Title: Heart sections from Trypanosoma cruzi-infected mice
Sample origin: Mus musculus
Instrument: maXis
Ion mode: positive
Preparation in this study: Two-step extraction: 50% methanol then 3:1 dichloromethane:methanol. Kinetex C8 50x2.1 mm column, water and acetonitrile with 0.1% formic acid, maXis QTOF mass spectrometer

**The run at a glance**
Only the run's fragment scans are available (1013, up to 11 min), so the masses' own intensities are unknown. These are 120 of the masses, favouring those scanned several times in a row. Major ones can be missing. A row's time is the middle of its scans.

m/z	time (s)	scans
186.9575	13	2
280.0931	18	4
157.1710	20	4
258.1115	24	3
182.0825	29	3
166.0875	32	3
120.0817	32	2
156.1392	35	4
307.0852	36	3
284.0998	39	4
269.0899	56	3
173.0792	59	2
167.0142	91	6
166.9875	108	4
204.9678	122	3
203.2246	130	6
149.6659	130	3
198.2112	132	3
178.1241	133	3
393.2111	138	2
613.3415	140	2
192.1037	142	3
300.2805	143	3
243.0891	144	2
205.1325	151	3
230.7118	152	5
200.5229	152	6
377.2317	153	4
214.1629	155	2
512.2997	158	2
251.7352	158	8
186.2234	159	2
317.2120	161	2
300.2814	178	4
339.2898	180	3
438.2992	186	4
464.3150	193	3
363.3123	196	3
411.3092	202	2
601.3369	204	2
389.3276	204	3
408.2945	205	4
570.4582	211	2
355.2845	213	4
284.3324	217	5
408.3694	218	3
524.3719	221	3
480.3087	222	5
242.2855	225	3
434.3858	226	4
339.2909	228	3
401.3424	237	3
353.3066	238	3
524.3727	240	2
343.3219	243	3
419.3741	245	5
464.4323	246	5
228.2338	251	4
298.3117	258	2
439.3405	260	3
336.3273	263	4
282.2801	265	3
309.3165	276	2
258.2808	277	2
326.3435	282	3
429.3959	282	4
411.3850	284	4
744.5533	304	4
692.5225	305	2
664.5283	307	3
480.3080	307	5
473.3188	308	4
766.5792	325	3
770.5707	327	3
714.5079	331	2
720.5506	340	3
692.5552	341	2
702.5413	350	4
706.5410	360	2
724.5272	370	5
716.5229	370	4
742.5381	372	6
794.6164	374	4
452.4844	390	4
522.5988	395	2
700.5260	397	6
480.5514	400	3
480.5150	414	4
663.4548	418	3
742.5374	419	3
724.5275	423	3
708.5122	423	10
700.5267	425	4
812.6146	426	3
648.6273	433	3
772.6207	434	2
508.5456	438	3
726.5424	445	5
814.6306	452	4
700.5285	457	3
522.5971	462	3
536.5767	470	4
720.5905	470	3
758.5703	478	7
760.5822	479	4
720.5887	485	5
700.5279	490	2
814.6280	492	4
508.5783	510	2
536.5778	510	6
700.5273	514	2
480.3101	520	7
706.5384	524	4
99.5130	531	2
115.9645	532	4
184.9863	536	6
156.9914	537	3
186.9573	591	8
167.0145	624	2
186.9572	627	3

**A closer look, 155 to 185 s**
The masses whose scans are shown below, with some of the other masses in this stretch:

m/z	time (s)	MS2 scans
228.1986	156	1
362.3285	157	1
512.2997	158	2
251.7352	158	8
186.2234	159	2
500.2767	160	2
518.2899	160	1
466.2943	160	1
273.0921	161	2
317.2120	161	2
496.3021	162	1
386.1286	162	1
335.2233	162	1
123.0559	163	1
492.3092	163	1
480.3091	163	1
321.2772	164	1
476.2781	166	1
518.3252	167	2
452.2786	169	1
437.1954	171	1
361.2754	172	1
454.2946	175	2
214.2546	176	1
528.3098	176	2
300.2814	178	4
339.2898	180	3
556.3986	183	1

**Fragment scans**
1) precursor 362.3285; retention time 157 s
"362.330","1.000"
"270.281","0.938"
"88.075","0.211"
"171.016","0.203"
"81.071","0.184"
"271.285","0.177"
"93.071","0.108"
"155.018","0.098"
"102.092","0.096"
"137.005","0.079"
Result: Low-mass fragments fit 93.071 C7H9+, 88.075 C4H10NO+, 81.071 C6H9+. Ranked ion formulas (unconfirmed): C20H44NO4+, score 0.32.

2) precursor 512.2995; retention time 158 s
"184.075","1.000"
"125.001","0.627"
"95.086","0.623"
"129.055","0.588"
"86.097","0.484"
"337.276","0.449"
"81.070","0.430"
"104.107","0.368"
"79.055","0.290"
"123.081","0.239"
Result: Low-mass fragments fit 104.107 C5H14NO+, 95.086 C7H11+, 86.097 C5H12N+. Ranked ion formulas (unconfirmed): C23H47NO9P+, score 0.38; C28H43NNaO6+, score 0.10.

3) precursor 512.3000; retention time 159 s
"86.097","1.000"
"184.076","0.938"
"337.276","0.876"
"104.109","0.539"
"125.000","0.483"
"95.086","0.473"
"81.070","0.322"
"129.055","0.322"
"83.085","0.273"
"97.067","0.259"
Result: Low-mass fragments fit 104.109 C5H14NO+, 95.086 C7H11+, 86.097 C5H12N+, 83.085 C6H11+. Ranked ion formulas (unconfirmed): C23H47NO9P+, score 0.25.

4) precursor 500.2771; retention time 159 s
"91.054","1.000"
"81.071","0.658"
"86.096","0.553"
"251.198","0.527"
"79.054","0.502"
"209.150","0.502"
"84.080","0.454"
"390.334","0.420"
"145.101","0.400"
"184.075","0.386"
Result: Best ion formula, uncertain: C25H43NO7P+. This scan alone may not settle the call. Confidence 0.75.
Assigned peaks: 251.198 = C16H27O2+; 145.101 = C11H13+; 91.054 = C7H7+; 86.096 = C5H12N+; 84.080 = C5H10N+; 81.071 = C6H9+; 79.054 = C6H7+

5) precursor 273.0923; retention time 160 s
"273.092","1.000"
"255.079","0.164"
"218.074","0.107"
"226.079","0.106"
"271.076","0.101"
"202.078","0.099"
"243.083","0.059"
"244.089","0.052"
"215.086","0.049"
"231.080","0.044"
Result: Losses from the precursor: CH2O to 243.083, C2H2O to 231.080. Ranked ion formulas (unconfirmed): C11H17N2O4S+, score 0.14.

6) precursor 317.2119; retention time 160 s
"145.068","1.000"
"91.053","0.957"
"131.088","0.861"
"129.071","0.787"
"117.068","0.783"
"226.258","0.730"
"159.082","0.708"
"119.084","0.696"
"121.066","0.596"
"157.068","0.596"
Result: Ion C20H29O3+, likely [M+H]+ of C20H28O3; structure open. Confidence 0.76.
Assigned peaks: 159.082 = C11H11O+; 131.088 = C10H11+; 129.071 = C10H9+; 121.066 = C8H9O+; 119.084 = C9H11+; 91.053 = C7H7+

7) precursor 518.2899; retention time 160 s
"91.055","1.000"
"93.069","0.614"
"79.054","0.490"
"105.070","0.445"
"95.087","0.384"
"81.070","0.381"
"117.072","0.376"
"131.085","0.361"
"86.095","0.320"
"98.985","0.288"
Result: Best ion formula, uncertain: C25H45NO8P+. This ion alone may not settle the call. Confidence 0.59.
Assigned peaks: 131.085 = C10H11+; 105.070 = C8H9+; 98.985 = H4O4P+; 95.087 = C7H11+; 93.069 = C7H9+; 91.055 = C7H7+; 86.095 = C5H12N+; 81.070 = C6H9+; 79.054 = C6H7+

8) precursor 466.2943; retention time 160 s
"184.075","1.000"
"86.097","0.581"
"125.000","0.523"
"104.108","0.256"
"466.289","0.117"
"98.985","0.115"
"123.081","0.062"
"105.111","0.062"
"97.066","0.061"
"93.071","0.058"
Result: [M+H]+ of LPC 14:1, C22H44NO7P (rule-based lipid annotation).
Assigned peaks: 466.289 = precursor; 123.081 = C8H11O+; 104.108 = C5H14NO+; 98.985 = H4O4P+; 97.066 = C6H9O+; 93.071 = C7H9+; 86.097 = C5H12N+

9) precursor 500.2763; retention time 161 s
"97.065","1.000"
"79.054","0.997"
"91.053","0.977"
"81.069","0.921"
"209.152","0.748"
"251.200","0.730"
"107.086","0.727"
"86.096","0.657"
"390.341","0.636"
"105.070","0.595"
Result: Best ion formula, uncertain: C25H43NO7P+. This scan alone may not settle the call. Confidence 0.79.
Assigned peaks: 251.200 = C16H27O2+; 209.152 = C13H21O2+; 107.086 = C8H11+; 105.070 = C8H9+; 97.065 = C6H9O+; 91.053 = C7H7+; 86.096 = C5H12N+; 81.069 = C6H9+; 79.054 = C6H7+

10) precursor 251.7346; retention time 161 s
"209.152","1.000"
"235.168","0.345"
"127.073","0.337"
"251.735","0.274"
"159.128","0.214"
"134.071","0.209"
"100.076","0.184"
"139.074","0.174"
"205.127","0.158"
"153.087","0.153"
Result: No annotation.

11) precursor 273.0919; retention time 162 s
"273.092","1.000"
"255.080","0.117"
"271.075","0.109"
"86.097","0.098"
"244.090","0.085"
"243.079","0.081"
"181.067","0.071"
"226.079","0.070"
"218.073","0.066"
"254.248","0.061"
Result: Losses from the precursor: H2O to 255.080. Low-mass fragments fit 86.097 C5H12N+.

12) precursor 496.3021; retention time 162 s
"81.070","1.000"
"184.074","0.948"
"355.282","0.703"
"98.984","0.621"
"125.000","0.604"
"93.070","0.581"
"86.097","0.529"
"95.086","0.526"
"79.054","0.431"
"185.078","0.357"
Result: Best ion formula, uncertain: C23H47NO8P+. This ion alone may not settle the call. Confidence 0.78.
Assigned peaks: 355.282 = C21H39O4+; 98.984 = H4O4P+; 95.086 = C7H11+; 93.070 = C7H9+; 86.097 = C5H12N+; 81.070 = C6H9+; 79.054 = C6H7+

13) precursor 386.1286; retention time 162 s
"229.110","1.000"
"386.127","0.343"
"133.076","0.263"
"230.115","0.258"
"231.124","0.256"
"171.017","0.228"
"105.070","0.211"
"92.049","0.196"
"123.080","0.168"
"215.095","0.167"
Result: Ion C18H20N5O3S+, likely [M+H]+ of C18H19N5O3S; structure open. Confidence 0.77.
Assigned peaks: 386.127 = precursor; 231.124 = C12H15N4O+; 133.076 = C8H9N2+; 123.080 = C8H11O+; 105.070 = C8H9+; 92.049 = C6H6N+

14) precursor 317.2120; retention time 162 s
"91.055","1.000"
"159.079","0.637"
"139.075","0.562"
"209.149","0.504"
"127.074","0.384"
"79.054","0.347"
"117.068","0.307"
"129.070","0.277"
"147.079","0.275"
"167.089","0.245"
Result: Ion C20H29O3+, likely [M+H]+ of C20H28O3; structure open. Confidence 0.72.
Assigned peaks: 159.079 = C11H11O+; 147.079 = C10H11O+; 139.075 = C8H11O2+; 129.070 = C10H9+; 127.074 = C7H11O2+; 117.068 = C9H9+; 91.055 = C7H7+; 79.054 = C6H7+

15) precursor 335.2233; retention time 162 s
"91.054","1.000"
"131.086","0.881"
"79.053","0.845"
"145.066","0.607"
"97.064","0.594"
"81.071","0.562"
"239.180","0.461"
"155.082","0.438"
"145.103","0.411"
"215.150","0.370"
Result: Composition C20H31O4+; not identified further. Confidence 1.00.
Chance of each structure for C20H32O5 [M+H-H2O]+: 16% Prostaglandin E2, CCCCCC(O)C=CC1C(O)CC(=O)C1CC=CCCCC(=O)O; 84% not listed
Assigned peaks: 239.180 = C18H23+; 145.103 = C11H13+; 145.066 = C10H9O+; 131.086 = C10H11+; 97.064 = C6H9O+; 91.054 = C7H7+; 81.071 = C6H9+; 79.053 = C6H7+

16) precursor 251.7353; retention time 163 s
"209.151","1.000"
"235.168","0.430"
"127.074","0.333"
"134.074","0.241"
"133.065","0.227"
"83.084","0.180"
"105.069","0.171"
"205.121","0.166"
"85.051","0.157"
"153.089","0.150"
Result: Unknown.

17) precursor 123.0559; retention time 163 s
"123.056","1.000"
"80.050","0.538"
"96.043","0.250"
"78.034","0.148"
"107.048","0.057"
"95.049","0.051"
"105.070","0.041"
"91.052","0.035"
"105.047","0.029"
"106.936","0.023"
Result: [M+H]+ of C6H6N2O, probably Nicotinamide, NC(=O)c1cccnc1. Confidence 0.88. Class: Pyridines and derivatives.
Chance of each structure for C6H6N2O [M+H]+: 88% Nicotinamide, NC(=O)c1cccnc1; 12% not listed
Assigned peaks: 123.056 = precursor; 96.043 = C5H6NO+; 80.050 = C5H6N+; 78.034 = C5H4N+

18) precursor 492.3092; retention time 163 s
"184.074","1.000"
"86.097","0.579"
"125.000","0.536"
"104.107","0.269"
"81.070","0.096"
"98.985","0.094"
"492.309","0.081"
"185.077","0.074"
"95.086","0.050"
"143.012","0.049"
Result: A weak lead: LPC 16:2, C24H46NO7P, [M+H]+. Confidence 0.63.
Assigned peaks: 492.309 = precursor; 104.107 = C5H14NO+; 98.985 = H4O4P+; 95.086 = C7H11+; 86.097 = C5H12N+; 81.070 = C6H9+

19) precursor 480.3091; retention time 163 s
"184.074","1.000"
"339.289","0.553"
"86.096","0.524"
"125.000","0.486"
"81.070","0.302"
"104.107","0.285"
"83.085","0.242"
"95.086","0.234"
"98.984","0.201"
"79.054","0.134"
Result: Composition C23H47NO7P+; not identified further. Confidence 0.94. Class: Glycerophospholipids.
Assigned peaks: 339.289 = C21H39O3+; 104.107 = C5H14NO+; 98.984 = H4O4P+; 95.086 = C7H11+; 86.096 = C5H12N+; 83.085 = C6H11+; 81.070 = C6H9+; 79.054 = C6H7+

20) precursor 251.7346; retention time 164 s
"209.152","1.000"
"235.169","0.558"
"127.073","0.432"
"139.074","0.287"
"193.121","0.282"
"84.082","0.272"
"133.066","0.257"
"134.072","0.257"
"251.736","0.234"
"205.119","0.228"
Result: Not annotated.

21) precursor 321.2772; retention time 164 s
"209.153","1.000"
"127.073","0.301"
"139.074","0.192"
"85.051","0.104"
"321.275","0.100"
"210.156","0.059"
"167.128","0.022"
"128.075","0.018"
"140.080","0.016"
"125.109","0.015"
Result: Best ion formula, uncertain: C21H37O2+. This scan alone may not settle the call. Confidence 0.76.
Chance of each structure for C21H36O2 [M+H]+: 16% pregnanediol, CC(O)C1CCC2C3CCC4CC(O)CCC4(C)C3CCC12C; 84% not listed
Assigned peaks: 321.275 = precursor; 209.153 = C13H21O2+; 139.074 = C8H11O2+

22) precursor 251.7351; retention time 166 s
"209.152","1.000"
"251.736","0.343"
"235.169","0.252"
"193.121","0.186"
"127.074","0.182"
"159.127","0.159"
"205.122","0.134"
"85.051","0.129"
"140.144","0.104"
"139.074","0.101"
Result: No annotation.

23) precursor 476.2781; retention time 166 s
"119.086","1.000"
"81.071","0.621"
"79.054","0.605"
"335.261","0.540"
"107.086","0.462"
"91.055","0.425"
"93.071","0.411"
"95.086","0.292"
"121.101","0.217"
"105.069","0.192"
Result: Level 3: LPE 18:3 | C23H42NO7P | [M+H]+.
Assigned peaks: 335.261 = C21H35O3+; 121.101 = C9H13+; 119.086 = C9H11+; 107.086 = C8H11+; 105.069 = C8H9+; 95.086 = C7H11+; 93.071 = C7H9+; 91.055 = C7H7+; 81.071 = C6H9+; 79.054 = C6H7+

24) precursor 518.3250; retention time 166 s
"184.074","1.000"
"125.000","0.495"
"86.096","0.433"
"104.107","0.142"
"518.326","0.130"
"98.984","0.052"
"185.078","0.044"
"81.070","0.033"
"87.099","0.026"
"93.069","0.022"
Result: lysophosphatidylcholine; LPC 18:3; C26H48NO7P; [M+H]+.
Assigned peaks: 518.326 = precursor; 104.107 = C5H14NO+; 98.984 = H4O4P+; 86.096 = C5H12N+

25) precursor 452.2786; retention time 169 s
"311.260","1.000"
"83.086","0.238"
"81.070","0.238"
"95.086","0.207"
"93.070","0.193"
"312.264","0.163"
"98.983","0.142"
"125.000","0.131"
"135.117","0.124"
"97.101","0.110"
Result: Composition C21H43NO7P+; not identified further. Confidence 0.99. Class: Glycerophospholipids.
Assigned peaks: 311.260 = C19H35O3+; 135.117 = C10H15+; 98.983 = H4O4P+; 97.101 = C7H13+; 95.086 = C7H11+; 93.070 = C7H9+; 83.086 = C6H11+; 81.070 = C6H9+

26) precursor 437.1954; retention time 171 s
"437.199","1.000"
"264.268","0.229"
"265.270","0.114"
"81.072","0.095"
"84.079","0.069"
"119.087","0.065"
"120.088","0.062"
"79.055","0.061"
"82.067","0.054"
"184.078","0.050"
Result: Low-mass fragments fit 82.067 C5H8N+, 81.072 C6H9+, 79.055 C6H7+.

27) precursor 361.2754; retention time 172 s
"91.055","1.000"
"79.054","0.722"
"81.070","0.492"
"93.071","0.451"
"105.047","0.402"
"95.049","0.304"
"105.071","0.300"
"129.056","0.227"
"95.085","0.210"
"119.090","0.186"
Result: [M+H]+ of *OCC1CO1 with * = one 20:4 acyl chain, C23H36O3; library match, given at the level the spectrum supports. Double-bond position and branching are not determined.
Assigned peaks: 129.056 = C6H9O3+; 105.071 = C8H9+; 95.085 = C7H11+; 95.049 = C6H7O+; 93.071 = C7H9+; 91.055 = C7H7+; 81.070 = C6H9+; 79.054 = C6H7+

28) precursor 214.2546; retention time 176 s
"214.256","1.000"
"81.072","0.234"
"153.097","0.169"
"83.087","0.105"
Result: Best ion formula, uncertain: C14H32N+.

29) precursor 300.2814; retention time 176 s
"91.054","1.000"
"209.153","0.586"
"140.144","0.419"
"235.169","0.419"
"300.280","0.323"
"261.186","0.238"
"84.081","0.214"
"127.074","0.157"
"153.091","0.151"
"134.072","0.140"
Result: Low-mass fragments fit 84.081 C5H10N+.

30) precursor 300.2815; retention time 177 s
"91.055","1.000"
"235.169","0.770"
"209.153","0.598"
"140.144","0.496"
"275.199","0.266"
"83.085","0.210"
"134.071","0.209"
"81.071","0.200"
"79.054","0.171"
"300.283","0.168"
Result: Low-mass fragments fit 83.085 C6H11+, 81.071 C6H9+.

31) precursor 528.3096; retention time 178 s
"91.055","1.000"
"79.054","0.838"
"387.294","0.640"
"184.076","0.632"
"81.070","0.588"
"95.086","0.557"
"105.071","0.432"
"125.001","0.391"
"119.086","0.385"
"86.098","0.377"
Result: Composition C27H47NO7P+; not identified further. This scan alone may not settle the call. Confidence 0.95.
Assigned peaks: 387.294 = C25H39O3+; 119.086 = C9H11+; 105.071 = C8H9+; 95.086 = C7H11+; 91.055 = C7H7+; 86.098 = C5H12N+; 81.070 = C6H9+; 79.054 = C6H7+

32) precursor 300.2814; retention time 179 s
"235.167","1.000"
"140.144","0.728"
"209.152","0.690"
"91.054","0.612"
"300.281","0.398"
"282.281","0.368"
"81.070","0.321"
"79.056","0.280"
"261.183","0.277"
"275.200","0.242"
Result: Low-mass fragments fit 79.056 C6H7+.

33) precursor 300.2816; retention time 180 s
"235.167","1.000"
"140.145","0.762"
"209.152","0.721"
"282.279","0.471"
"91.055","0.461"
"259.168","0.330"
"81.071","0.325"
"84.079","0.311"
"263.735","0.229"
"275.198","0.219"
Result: Low-mass fragments fit 84.079 C5H10N+, 81.071 C6H9+.

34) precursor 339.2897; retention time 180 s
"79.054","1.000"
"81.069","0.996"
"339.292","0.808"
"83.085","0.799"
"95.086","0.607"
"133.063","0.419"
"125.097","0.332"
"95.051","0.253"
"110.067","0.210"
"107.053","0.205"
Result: Low-mass fragments fit 95.086 C7H11+, 95.051 C6H7O+, 83.085 C6H11+.

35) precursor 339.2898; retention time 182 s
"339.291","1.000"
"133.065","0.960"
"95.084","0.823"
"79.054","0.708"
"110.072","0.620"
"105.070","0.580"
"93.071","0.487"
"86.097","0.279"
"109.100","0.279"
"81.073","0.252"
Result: Low-mass fragments fit 93.071 C7H9+, 86.097 C5H12N+.

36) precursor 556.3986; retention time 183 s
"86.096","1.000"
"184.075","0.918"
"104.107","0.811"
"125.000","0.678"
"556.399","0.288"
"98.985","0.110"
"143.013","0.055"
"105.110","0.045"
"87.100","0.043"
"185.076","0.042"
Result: Low-mass fragments fit 104.107 C5H14NO+, 86.096 C5H12N+. Ranked ion formulas (unconfirmed): C27H59NO8P+, score 0.15.

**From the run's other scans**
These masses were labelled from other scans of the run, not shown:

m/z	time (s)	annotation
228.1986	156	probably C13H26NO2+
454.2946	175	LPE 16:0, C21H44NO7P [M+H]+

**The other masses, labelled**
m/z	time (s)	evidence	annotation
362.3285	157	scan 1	unassigned
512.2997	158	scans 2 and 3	unassigned
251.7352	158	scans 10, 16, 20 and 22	unassigned
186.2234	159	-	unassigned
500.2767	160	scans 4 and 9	tentatively C25H43NO7P+
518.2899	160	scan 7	tentatively C25H45NO8P+
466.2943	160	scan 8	LPC 14:1, C22H44NO7P [M+H]+
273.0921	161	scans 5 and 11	unassigned
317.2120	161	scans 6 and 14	probably C20H28O3 [M+H]+
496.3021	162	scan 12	tentatively C23H47NO8P+
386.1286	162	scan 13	probably C18H19N5O3S [M+H]+
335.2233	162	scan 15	C20H31O4+
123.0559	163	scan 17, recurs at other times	likely Nicotinamide, C6H6N2O [M+H]+ (perhaps background, or a peak's tail)
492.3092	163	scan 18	tentatively LPC 16:2, C24H46NO7P [M+H]+
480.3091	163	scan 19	C23H47NO7P+
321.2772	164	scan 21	tentatively C21H37O2+
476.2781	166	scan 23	LPE 18:3, C23H42NO7P [M+H]+
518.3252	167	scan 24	LPC 18:3, C26H48NO7P [M+H]+
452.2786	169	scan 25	C21H43NO7P+
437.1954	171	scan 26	unassigned
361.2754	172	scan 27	probably C23H36O3 [M+H]+, usually a lab contaminant
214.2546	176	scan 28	tentatively C14H32N+
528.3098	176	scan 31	probably C27H47NO7P+
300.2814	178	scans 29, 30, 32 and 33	unassigned
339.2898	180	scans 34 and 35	unassigned
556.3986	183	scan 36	unassigned